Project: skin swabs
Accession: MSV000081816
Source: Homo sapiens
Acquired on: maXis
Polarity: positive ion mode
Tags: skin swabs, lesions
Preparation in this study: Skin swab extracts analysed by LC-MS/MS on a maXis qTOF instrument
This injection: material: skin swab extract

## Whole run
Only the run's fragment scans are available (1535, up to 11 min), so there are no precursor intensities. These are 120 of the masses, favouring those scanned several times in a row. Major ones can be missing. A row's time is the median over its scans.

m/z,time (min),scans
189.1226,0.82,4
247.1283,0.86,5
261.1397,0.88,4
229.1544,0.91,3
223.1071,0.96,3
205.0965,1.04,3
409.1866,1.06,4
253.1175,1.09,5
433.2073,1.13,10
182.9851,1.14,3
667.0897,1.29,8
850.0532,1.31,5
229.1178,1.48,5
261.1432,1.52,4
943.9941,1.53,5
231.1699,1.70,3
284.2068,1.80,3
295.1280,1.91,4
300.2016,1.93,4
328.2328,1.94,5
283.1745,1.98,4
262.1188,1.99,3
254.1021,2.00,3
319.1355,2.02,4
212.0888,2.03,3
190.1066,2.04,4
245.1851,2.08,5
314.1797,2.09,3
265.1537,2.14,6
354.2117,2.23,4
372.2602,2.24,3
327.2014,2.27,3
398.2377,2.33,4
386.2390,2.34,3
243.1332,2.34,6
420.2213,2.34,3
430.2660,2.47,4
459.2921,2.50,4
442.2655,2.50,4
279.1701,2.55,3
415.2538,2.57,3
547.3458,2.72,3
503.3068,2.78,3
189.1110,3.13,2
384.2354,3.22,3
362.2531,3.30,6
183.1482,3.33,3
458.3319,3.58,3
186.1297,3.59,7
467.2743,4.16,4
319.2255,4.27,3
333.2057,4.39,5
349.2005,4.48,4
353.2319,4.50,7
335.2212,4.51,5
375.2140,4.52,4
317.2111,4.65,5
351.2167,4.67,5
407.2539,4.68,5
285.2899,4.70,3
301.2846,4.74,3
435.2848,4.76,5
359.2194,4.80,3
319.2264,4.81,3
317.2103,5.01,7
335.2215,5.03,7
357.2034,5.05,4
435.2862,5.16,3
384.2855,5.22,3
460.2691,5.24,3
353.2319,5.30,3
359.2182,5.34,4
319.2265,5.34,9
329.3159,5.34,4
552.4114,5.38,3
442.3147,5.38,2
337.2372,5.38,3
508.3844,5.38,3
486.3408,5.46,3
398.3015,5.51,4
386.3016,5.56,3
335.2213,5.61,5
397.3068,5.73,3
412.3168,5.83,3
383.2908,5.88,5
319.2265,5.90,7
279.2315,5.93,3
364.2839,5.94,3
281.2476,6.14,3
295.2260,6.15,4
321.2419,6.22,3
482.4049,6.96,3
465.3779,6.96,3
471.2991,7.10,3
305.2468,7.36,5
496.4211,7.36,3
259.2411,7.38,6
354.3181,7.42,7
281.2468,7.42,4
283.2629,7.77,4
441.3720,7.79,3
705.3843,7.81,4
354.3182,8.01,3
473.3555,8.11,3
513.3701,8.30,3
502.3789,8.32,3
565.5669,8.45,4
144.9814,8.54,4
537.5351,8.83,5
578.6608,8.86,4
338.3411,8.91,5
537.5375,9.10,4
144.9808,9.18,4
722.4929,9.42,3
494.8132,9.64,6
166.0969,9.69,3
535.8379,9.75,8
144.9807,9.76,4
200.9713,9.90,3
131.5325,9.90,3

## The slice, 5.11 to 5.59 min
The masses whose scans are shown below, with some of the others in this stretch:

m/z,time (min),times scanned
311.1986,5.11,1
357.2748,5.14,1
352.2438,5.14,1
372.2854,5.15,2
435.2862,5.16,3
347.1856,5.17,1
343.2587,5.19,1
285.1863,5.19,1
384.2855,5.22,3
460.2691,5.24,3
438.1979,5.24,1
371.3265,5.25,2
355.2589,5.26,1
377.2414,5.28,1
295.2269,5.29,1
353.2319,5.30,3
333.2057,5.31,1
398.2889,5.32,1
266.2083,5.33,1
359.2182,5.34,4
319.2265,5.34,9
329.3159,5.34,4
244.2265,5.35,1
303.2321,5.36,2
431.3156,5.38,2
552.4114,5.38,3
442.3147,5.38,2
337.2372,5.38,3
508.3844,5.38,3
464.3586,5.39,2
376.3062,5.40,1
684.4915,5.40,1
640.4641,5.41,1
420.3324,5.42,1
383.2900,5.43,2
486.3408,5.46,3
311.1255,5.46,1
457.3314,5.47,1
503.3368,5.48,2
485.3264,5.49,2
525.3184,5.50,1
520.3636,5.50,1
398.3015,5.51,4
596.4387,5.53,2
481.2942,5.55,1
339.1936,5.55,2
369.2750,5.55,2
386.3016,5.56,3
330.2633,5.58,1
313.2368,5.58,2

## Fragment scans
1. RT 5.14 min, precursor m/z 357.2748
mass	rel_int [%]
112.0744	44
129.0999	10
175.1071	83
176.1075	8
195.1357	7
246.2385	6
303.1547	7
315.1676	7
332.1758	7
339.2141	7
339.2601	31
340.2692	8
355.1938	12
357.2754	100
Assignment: Candidate ion formulas, none certain: C19H37N2O4+, score 0.29. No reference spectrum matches.

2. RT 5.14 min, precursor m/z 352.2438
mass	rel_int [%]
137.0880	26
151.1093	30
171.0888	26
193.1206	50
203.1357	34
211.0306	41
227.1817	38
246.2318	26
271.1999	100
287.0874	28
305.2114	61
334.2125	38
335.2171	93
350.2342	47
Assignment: Best ion formula, uncertain: C20H34NO4+. A better scan would help confirm this.

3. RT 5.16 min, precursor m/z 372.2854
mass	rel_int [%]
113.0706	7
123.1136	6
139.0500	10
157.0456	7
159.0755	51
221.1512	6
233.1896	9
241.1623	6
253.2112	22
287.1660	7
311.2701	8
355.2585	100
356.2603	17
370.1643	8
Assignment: Best ion formula, uncertain: C19H38N3O4+. (p = 0.63).
Annotated peaks: m/z 113.0706 C5H9N2O+; m/z 139.0500 C6H7N2O2+; m/z 159.0755 C6H11N2O3+; m/z 221.1512 C9H21N2O4+; m/z 233.1896 C16H25O+; m/z 311.2701 C18H35N2O2+ (CH3NO2 lost); m/z 355.2585 C19H35N2O4+ (NH3 lost)

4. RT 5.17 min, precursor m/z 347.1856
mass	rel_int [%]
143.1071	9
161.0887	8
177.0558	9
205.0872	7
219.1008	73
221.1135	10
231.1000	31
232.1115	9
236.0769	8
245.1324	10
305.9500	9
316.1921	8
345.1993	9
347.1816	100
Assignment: Composition C20H27O5+; not identified further. (p = 0.93).
Annotated peaks: m/z 143.1071 C8H15O2+; m/z 177.0558 C10H9O3+; m/z 205.0872 C12H13O3+; m/z 219.1008 C13H15O3+; m/z 231.1000 C14H15O3+; m/z 245.1324 C19H17+; m/z 347.1816 C20H27O5+ precursor

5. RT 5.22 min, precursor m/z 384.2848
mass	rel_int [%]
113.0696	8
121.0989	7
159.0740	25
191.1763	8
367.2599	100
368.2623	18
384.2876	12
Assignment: Tentative: FA 14:1 amide of citrulline (C20H37N3O4, [M+H]+). Belongs to N-acyl amide.
Annotated peaks: m/z 113.0696 C5H9N2O+; m/z 191.1763 C9H23N2O2+; m/z 367.2599 C20H35N2O4+ (NH3 lost); m/z 384.2876 C20H38N3O4+ precursor

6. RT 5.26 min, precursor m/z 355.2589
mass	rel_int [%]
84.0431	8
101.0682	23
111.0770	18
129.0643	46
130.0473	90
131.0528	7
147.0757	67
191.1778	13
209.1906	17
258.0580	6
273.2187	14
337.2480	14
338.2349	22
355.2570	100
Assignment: Composition C19H35N2O4+; not identified further. (p = 0.99). Likely class: Carboxylic acids and derivatives.
Annotated peaks: m/z 84.0431 C4H6NO+; m/z 129.0643 C5H9N2O2+; m/z 147.0757 C5H11N2O3+; m/z 191.1778 C14H23+; m/z 209.1906 C14H25O+; m/z 337.2480 C19H33N2O3+ (H2O lost); m/z 338.2349 C19H32NO4+ (NH3 lost); m/z 355.2570 C19H35N2O4+ precursor

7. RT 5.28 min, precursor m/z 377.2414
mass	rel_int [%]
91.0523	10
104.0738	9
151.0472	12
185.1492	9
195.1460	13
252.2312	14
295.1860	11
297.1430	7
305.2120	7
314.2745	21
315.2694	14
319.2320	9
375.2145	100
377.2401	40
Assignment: Composition C19H34N2NaO4+; not identified further. Another ion of the same compound would help confirm this.

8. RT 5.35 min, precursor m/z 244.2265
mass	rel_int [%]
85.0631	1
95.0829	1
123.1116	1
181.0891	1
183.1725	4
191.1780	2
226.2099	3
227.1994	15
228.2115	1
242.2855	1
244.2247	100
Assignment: Composition C14H30NO2+; not identified further. (p = 1.00).
Annotated peaks: m/z 85.0631 C5H9O+; m/z 183.1725 C12H23O+ (C2H7NO lost); m/z 191.1780 C14H23+ (2 H2O + NH3 lost); m/z 227.1994 C14H27O2+ (NH3 lost); m/z 244.2247 C14H30NO2+ precursor

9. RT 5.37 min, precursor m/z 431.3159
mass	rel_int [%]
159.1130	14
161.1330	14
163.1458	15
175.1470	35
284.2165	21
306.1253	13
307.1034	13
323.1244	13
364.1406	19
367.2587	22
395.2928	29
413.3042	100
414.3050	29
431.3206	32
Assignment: Best ion formula, uncertain: C27H43O4+.

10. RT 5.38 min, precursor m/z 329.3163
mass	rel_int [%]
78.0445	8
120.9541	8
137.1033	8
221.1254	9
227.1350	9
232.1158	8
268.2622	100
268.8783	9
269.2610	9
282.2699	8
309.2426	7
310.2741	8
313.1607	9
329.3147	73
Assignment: Likely formula C19H40N2O2 ([M+H]+, ion C19H41N2O2+). A better scan would help confirm this. (p = 0.89).
Chance of each structure for C19H40N2O2 [M+H]+: N,N-dimethyl-3-(tetradecanoylamino)propan-1-amine oxide, CCCCCCCCCCCCCC(=O)NCCC[N+](C)(C)[O-]: 0.42; other: 0.58
Annotated peaks: m/z 268.2622 C17H34NO+ (C2H7NO lost); m/z 269.2610 C16H33N2O+ (C3H8O lost); m/z 329.3147 C19H41N2O2+ precursor

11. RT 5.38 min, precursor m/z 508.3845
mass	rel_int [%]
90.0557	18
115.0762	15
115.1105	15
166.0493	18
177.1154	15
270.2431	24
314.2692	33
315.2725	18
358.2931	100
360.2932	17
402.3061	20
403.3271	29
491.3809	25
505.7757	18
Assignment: By mass alone: 90.0557 C3H8NO2+. Candidate ion formulas, none certain: C26H54NO8+, score 0.32. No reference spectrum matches.

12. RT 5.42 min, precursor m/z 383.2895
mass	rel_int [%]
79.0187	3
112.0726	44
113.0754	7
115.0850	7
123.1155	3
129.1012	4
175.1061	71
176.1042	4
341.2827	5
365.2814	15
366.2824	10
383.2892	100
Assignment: Likely formula C21H38N2O4 ([M+H]+, ion C21H39N2O4+). (p = 0.79).
Annotated peaks: m/z 79.0187 C5H3O+; m/z 115.0850 C5H11N2O+; m/z 123.1155 C9H15+; m/z 129.1012 C6H13N2O+; m/z 175.1061 C7H15N2O3+; m/z 341.2827 C19H37N2O3+ (C2H2O lost); m/z 365.2814 C21H37N2O3+ (H2O lost); m/z 383.2892 C21H39N2O4+ precursor

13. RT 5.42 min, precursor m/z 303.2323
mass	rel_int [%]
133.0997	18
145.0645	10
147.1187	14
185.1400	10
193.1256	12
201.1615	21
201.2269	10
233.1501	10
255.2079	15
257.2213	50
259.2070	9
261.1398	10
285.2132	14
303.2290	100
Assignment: Composition C20H31O2+; not identified further.

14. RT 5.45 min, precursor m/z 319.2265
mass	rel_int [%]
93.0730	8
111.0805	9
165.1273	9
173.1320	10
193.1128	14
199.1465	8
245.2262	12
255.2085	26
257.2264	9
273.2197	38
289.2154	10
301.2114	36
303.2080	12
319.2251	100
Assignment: Composition C20H31O3+; not identified further.

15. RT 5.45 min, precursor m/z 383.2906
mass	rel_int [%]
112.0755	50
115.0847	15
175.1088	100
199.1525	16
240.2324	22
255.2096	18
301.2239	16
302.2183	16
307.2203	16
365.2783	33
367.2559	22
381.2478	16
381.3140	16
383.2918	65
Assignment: Likely formula C21H38N2O4 ([M+H]+, ion C21H39N2O4+). A better scan would help confirm this. (p = 0.74).
Annotated peaks: m/z 112.0755 C6H10NO+; m/z 115.0847 C5H11N2O+; m/z 175.1088 C7H15N2O3+; m/z 240.2324 C15H30NO+; m/z 255.2096 C19H27+; m/z 365.2783 C21H37N2O3+ (H2O lost); m/z 367.2559 C20H35N2O4+ (CH4 lost); m/z 383.2918 C21H39N2O4+ precursor

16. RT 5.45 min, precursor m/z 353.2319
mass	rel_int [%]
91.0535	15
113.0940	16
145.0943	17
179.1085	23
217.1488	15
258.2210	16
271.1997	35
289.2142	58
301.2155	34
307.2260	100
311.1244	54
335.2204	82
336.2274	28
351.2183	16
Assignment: Likely formula C20H32O5 ([M+H]+, ion C20H33O5+).

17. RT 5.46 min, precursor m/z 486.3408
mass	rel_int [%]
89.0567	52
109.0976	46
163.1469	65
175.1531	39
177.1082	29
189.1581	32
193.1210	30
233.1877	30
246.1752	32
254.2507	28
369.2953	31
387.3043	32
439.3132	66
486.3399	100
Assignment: Composition C24H49NNaO7+; not identified further. Another ion of the same compound would help confirm this.

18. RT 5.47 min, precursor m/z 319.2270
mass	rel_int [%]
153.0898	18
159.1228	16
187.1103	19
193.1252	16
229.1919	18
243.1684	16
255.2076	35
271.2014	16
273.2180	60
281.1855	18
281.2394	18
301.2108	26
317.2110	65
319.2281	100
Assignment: Likely formula C20H30O3 ([M+H]+, ion C20H31O3+). Much of the strong signal is not assigned to this ion.

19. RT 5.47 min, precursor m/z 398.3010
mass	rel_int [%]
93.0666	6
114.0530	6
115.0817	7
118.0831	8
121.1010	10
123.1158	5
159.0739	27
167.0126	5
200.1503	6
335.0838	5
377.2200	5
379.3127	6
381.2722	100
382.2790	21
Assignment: Best ion formula, uncertain: C21H40N3O4+. (p = 0.83).
Annotated peaks: m/z 93.0666 C2H9N2O2+; m/z 114.0530 C5H8NO2+; m/z 121.1010 C9H13+; m/z 123.1158 C9H15+; m/z 381.2722 C21H37N2O4+ (NH3 lost)

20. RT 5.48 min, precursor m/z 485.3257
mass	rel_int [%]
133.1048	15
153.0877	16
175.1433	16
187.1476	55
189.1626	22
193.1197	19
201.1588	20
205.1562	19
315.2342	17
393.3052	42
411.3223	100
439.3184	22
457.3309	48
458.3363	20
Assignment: Composition C30H45O5+; not identified further. (p = 0.96).
Annotated peaks: m/z 187.1476 C14H19+; m/z 189.1626 C14H21+; m/z 205.1562 C14H21O+; m/z 315.2342 C21H31O2+; m/z 411.3223 C28H43O2+ (C2H2O3 lost); m/z 439.3184 C29H43O3+ (CH2O2 lost); m/z 457.3309 C29H45O4+ (CO lost)

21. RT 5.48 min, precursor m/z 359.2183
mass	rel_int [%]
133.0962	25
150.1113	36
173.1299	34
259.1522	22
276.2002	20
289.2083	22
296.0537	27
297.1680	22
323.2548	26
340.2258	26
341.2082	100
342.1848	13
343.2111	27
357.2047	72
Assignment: Mass differences fit H2O to 341.2082. By mass alone: 150.1113 C6H16NO3+. Formula: undetermined. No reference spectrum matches.

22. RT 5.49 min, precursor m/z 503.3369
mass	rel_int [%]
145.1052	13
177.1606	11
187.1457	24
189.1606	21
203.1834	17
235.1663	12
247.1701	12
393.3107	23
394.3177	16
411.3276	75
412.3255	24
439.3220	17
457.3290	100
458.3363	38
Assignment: Likely formula C30H46O6 ([M+H]+, ion C30H47O6+). (p = 0.84).
Chance of each structure for C30H46O6 [M+H]+: CC1(C)CCC2(C(=O)O)CCC3(C)C(=CCC4C(C)(CC(=O)O)C(C(C)(C)C(=O)O)CCC43C)C2C1: 0.14; Medicagenic acid, CC1(C)CCC2(C(=O)O)CCC3(C)C(=CCC4C5(C)CC(O)C(O)C(C)(C(=O)O)C5CCC43C)C2C1: 0.08; C=C(C)C1CCC2(C(=O)O)CCC3(C)C(CCC4C(C)(CC(=O)O)C(C(C)(C)C(=O)O)CCC43C)C12: 0.04; other: 0.74
Annotated peaks: m/z 187.1457 C14H19+; m/z 235.1663 C15H23O2+; m/z 247.1701 C16H23O2+; m/z 393.3107 C28H41O+; m/z 411.3276 C28H43O2+ (C2H4O4 lost); m/z 439.3220 C29H43O3+ (CH2O2 + H2O lost); m/z 457.3290 C29H45O4+ (CH2O2 lost)

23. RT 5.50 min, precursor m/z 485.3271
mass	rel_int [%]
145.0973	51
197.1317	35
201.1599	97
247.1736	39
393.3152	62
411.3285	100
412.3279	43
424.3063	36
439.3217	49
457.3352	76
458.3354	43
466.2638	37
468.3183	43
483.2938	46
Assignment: Best ion formula, uncertain: C30H45O5+. Much of the strong signal is not assigned to this ion.

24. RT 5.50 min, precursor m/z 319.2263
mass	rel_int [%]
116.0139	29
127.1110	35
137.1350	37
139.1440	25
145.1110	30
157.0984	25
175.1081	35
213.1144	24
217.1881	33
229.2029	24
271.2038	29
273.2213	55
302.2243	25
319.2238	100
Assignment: Composition C20H31O3+; not identified further. Much of the strong signal is not assigned to this ion.

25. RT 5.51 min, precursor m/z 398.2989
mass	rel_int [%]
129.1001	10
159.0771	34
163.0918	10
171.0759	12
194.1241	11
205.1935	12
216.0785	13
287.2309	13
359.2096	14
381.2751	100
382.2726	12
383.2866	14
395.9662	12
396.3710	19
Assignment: Best ion formula, uncertain: C21H40N3O4+. A better scan would help confirm this. (p = 0.79).
Annotated peaks: m/z 159.0771 C6H11N2O3+; m/z 171.0759 C7H11N2O3+; m/z 205.1935 C15H25+; m/z 287.2309 C15H31N2O3+; m/z 381.2751 C21H37N2O4+ (NH3 lost); m/z 382.2726 C20H36N3O4+ (CH4 lost)

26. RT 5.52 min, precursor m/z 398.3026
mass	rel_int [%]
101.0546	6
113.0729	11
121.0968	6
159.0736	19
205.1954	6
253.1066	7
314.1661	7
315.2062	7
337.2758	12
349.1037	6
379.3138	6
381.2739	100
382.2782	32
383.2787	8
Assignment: Best ion formula, uncertain: C21H40N3O4+. (p = 0.81).
Annotated peaks: m/z 121.0968 C4H13N2O2+; m/z 205.1954 C15H25+; m/z 381.2739 C21H37N2O4+ (NH3 lost)

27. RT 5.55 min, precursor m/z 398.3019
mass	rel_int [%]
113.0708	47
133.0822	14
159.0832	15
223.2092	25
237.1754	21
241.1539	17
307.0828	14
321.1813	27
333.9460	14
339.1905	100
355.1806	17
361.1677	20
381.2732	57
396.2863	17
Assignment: Best ion formula, uncertain: C21H40N3O4+. A better scan would help confirm this. Much of the strong signal is not assigned to this ion.

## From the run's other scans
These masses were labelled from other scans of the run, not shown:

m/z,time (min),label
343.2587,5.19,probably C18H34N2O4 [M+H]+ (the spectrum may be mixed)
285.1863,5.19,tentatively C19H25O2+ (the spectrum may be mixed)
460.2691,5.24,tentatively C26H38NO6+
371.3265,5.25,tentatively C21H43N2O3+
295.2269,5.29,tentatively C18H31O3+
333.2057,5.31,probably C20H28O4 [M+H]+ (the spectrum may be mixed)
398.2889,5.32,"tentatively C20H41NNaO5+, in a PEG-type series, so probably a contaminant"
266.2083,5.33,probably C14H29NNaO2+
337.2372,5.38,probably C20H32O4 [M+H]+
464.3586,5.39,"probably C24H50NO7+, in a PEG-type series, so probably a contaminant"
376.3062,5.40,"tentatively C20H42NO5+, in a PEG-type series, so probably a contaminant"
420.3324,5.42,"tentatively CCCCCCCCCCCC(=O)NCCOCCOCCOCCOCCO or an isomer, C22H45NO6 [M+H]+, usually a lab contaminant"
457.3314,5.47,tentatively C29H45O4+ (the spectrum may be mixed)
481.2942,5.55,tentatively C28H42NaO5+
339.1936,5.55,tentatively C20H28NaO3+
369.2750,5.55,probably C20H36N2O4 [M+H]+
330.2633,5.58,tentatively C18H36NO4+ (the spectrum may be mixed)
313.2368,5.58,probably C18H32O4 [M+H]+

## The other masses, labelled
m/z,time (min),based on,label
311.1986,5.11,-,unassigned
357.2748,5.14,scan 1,unassigned
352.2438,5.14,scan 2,tentatively C20H34NO4+
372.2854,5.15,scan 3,tentatively C19H38N3O4+
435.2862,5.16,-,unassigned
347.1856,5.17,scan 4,C20H27O5+
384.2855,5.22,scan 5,"tentatively FA 14:1 amide of citrulline or an isomer, C20H37N3O4 [M+H]+"
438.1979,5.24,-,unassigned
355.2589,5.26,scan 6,C19H35N2O4+
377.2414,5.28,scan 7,probably C19H34N2NaO4+
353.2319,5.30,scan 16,probably C20H32O5 [M+H]+
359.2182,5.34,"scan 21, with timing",probably [M+Na]+ of the molecule that gives 337.2372 (C20H32O4)
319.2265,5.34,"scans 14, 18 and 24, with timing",probably [M+H-H2O]+ of the molecule that gives 337.2372 (C20H32O4)
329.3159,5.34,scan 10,probably C19H40N2O2 [M+H]+
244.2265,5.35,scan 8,C14H30NO2+
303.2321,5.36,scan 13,probably C20H31O2+
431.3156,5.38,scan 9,tentatively C27H43O4+
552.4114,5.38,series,"likely an ethoxylated polymer, one of a series with steps of C2H4O"
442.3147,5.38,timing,"probably [M+Na]+ of the molecule that gives 420.3324 (tentatively CCCCCCCCCCCC(=O)NCCOCCOCCOCCOCCO or an isomer), usually a lab contaminant"
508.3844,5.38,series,"likely an ethoxylated polymer, one of a series with steps of C2H4O"
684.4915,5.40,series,"likely an ethoxylated polymer, one of a series with steps of C2H4O"
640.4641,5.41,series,"likely an ethoxylated polymer, one of a series with steps of C2H4O"
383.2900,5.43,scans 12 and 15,probably C21H38N2O4 [M+H]+
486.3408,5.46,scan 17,"probably C24H49NNaO7+, in a PEG-type series, so probably a contaminant"
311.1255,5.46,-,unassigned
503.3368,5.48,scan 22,probably C30H46O6 [M+H]+
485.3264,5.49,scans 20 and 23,C30H45O5+
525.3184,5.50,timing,probably [M+Na]+ of the molecule that gives 503.3368 (C30H46O6)
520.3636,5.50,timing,probably [M+NH4]+ of the molecule that gives 503.3368 (C30H46O6)
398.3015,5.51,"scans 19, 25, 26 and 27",tentatively C21H40N3O4+
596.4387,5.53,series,"likely an ethoxylated polymer, one of a series with steps of C2H4O"
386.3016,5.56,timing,probably [M+NH4]+ of the molecule that gives 369.2750 (C20H36N2O4)

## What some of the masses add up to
- At 5.38 min, 3 masses probably come from one molecule, C20H32O4: 337.2372 [M+H]+, 359.2182 [M+Na]+ and 319.2265 [M+H-H2O]+.
- At 5.42 min, 2 masses probably come from one molecule, tentatively CCCCCCCCCCCC(=O)NCCOCCOCCOCCOCCO or an isomer (C22H45NO6), usually a lab contaminant: 420.3324 [M+H]+ and 442.3147 [M+Na]+.
- At 5.48 min, 3 masses probably come from one molecule, C30H46O6: 503.3368 [M+H]+, 525.3184 [M+Na]+ and 520.3636 [M+NH4]+.
- At 5.55 min, 2 masses probably come from one molecule, C20H36N2O4: 369.2750 [M+H]+ and 386.3016 [M+NH4]+.